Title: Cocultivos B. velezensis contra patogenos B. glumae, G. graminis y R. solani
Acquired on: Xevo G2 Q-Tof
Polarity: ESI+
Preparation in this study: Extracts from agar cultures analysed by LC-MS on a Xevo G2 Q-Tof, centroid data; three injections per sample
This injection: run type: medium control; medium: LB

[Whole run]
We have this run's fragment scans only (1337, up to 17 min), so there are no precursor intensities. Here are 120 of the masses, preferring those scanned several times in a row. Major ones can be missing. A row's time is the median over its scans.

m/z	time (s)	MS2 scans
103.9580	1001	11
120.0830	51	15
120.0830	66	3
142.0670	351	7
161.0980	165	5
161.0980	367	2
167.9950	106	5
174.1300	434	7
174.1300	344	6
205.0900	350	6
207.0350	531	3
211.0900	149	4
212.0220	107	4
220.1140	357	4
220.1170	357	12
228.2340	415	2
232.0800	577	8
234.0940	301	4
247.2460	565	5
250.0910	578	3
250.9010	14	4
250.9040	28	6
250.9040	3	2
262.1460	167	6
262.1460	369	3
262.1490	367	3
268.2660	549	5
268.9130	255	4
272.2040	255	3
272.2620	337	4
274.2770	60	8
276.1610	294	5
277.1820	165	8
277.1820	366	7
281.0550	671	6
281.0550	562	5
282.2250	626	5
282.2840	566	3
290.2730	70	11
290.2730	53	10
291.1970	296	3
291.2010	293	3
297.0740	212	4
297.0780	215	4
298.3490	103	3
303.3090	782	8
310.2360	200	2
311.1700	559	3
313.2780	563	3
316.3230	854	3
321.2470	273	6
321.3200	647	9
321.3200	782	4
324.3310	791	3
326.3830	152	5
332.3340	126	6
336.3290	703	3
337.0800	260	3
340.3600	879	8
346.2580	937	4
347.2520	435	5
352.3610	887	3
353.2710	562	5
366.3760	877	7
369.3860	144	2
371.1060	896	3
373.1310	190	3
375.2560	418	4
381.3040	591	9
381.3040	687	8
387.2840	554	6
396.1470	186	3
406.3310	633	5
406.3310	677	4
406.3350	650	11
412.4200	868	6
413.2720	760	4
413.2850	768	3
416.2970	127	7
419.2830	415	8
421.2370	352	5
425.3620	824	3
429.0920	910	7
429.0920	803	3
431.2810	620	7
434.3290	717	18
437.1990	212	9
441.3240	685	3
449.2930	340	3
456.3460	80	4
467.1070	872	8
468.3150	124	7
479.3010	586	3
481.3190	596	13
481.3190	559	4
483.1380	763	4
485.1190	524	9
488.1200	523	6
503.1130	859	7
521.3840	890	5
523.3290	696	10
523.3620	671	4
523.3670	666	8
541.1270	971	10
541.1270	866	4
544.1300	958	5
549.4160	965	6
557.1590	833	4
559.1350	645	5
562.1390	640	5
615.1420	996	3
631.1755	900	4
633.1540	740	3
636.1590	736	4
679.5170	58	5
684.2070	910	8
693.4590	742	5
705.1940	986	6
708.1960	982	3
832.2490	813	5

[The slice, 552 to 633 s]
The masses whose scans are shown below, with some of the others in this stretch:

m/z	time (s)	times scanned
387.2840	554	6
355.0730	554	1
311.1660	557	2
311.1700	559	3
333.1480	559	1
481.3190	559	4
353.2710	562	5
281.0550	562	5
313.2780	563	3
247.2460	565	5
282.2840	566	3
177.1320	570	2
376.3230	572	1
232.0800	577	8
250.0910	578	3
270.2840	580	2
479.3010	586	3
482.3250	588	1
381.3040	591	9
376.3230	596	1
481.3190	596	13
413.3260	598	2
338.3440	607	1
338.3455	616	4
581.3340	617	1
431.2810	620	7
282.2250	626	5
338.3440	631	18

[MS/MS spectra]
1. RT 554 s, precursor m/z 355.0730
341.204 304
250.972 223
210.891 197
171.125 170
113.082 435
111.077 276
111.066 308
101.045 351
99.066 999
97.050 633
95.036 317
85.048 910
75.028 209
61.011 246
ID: Small ions: 95.036 C3H3N4+.

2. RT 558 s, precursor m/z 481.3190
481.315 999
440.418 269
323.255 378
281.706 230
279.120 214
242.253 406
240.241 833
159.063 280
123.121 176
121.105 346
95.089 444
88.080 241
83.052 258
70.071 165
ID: Unknown.

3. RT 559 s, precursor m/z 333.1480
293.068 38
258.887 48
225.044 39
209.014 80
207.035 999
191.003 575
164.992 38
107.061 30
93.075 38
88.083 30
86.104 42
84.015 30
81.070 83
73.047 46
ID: Tentative composition C20H22NaO3+. This ion alone may not settle the call. Some main peaks are unassigned, so the spectrum may be mixed.

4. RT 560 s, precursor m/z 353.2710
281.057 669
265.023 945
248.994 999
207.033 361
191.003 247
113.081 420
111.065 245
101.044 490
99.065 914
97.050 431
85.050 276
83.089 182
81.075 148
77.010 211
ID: Tentative composition C21H37O4+. This scan alone may not settle the call. Some main peaks are unassigned, so the spectrum may be mixed.

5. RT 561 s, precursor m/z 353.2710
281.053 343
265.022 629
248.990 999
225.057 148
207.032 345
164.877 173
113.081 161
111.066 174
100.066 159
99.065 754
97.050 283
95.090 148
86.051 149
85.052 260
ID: Tentative composition C21H37O4+. This scan alone may not settle the call. Some main peaks are unassigned, so the spectrum may be mixed.

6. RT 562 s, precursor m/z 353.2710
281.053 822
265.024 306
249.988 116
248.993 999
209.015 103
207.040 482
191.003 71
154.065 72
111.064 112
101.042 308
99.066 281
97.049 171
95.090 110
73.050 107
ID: Tentative composition C21H37O4+. This scan alone may not settle the call. Some main peaks are unassigned, so the spectrum may be mixed.

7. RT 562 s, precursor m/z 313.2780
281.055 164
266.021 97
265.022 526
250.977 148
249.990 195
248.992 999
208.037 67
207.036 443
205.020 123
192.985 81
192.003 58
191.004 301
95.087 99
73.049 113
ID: Tentative composition C19H37O3+. This spectrum alone may not be enough to confirm it. Some main peaks are unassigned, so the spectrum may be mixed.

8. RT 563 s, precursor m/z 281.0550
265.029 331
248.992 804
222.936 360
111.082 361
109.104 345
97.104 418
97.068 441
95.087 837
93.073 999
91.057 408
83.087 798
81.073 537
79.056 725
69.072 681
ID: No confident match or formula.

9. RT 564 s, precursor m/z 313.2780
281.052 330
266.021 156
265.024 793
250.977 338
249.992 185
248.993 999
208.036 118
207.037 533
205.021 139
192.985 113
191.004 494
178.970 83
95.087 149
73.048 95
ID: Tentative composition C19H37O3+. This spectrum alone may not be enough to confirm it. Some main peaks are unassigned, so the spectrum may be mixed.

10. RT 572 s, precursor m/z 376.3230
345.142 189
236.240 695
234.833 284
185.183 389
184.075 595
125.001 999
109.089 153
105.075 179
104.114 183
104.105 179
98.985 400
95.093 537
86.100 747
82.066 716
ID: Small ions: 82.066 C5H8N+.

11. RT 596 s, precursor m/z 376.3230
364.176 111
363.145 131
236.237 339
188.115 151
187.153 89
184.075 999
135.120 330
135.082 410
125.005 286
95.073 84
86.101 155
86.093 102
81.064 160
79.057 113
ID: Small ions: 135.082 C9H11O+.

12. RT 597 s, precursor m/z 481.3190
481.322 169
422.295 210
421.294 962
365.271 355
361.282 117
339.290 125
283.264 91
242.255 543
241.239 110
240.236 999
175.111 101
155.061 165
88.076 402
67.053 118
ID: Tentative composition C25H46NaO7+. This scan alone may not settle the call.

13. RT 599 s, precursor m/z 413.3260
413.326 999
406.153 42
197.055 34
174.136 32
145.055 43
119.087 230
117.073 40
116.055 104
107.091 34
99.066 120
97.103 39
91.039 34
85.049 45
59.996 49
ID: Small ions: 174.136 C6H16N5O+, 119.087 C9H11+, 99.066 C3H7N4+, 91.039 C3H7O3+.

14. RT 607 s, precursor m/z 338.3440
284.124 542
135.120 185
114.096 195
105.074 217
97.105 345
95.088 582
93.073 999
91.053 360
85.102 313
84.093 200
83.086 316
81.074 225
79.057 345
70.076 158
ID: Tentative composition C22H44NO+. Some main peaks are unassigned, so the spectrum may be mixed.

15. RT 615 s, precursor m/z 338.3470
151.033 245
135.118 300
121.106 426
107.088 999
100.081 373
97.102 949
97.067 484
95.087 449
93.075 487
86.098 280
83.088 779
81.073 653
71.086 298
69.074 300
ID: Small ions: 135.118 C10H15+, 97.102 C7H13+, 95.087 C7H11+, 86.098 C5H12N+, 71.086 C5H11+. Often a marker: 86.098 (leucine or isoleucine immonium); isomers are possible.

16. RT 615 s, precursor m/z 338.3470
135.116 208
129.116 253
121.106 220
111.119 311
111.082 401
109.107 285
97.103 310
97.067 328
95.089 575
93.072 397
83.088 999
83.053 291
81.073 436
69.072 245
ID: Small ions: 111.082 C7H11O+.

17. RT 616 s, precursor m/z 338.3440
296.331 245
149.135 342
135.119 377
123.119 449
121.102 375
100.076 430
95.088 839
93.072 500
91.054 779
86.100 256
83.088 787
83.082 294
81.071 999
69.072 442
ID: Ion C22H44NO+, likely [M+H]+ of C22H43NO; structure open. Some main peaks are unassigned, so the spectrum may be mixed.

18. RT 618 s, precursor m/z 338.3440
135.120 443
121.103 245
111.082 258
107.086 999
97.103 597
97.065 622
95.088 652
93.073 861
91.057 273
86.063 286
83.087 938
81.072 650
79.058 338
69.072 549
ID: Composition C22H44NO+; not identified further. Some main peaks are unassigned, so the spectrum may be mixed.

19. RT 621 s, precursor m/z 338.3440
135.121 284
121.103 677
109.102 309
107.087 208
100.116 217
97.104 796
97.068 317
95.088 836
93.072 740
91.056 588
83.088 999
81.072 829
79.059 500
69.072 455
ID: Ion C22H44NO+, likely [M+H]+ of C22H43NO; structure open. Some main peaks are unassigned, so the spectrum may be mixed.

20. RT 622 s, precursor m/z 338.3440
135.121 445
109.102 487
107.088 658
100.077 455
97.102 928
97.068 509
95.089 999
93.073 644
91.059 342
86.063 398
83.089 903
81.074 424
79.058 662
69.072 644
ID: Composition C22H44NO+; not identified further. Some main peaks are unassigned, so the spectrum may be mixed.

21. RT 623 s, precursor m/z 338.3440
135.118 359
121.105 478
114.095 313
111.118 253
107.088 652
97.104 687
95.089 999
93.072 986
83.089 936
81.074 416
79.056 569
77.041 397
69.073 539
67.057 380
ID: Composition C22H44NO+; not identified further. This scan alone may not settle the call. Some main peaks are unassigned, so the spectrum may be mixed.

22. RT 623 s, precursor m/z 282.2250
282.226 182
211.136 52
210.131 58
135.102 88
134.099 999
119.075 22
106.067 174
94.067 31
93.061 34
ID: Tentative composition C20H28N+. This scan alone may not settle the call. Some main peaks are unassigned, so the spectrum may be mixed.

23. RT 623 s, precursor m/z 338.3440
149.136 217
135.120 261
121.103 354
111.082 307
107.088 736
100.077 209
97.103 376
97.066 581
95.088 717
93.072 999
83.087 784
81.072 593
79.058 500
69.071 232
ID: Composition C22H44NO+; not identified further. This scan alone may not settle the call. Some main peaks are unassigned, so the spectrum may be mixed.

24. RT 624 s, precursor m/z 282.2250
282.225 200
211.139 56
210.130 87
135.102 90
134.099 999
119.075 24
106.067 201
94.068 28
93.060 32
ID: Tentative composition C20H28N+. This scan alone may not settle the call. Some main peaks are unassigned, so the spectrum may be mixed.

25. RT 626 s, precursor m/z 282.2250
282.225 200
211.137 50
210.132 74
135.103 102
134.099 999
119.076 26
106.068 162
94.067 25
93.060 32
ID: Tentative composition C20H28N+. This scan alone may not settle the call. Some main peaks are unassigned, so the spectrum may be mixed.

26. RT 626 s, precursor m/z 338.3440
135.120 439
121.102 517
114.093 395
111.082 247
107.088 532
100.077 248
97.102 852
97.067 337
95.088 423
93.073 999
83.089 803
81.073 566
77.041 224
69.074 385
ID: Composition C22H44NO+; not identified further. This scan alone may not settle the call. Some main peaks are unassigned, so the spectrum may be mixed.

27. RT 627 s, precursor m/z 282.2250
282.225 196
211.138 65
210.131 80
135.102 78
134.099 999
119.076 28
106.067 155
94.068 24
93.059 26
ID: Tentative composition C20H28N+. This scan alone may not settle the call. Some main peaks are unassigned, so the spectrum may be mixed.

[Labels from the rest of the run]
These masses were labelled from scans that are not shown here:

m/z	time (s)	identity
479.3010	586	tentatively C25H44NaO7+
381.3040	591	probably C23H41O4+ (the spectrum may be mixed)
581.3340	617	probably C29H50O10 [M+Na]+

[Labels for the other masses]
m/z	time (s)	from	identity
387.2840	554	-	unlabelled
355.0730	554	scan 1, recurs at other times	unlabelled (perhaps background, or a peak's tail)
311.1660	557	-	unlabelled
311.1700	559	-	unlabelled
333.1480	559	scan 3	tentatively C20H22NaO3+ (the spectrum may be mixed)
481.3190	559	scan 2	unlabelled
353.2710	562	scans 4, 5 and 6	tentatively C21H37O4+ (the spectrum may be mixed)
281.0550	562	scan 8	unlabelled
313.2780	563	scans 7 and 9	tentatively C19H37O3+ (the spectrum may be mixed)
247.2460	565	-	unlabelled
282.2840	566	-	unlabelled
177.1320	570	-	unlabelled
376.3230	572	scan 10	unlabelled
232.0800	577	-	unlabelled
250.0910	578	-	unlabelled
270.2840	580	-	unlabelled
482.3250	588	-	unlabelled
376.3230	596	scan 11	unlabelled
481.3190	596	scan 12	tentatively C25H46NaO7+
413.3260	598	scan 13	unlabelled
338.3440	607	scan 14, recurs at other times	tentatively C22H44NO+ (the spectrum may be mixed) (perhaps background, or a peak's tail)
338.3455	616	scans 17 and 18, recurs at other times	probably C22H43NO [M+H]+ (the spectrum may be mixed) (perhaps background, or a peak's tail)
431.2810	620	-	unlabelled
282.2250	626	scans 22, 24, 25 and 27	tentatively C20H28N+ (the spectrum may be mixed)
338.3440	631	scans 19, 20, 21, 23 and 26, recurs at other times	probably C22H43NO [M+H]+ (the spectrum may be mixed) (perhaps background, or a peak's tail)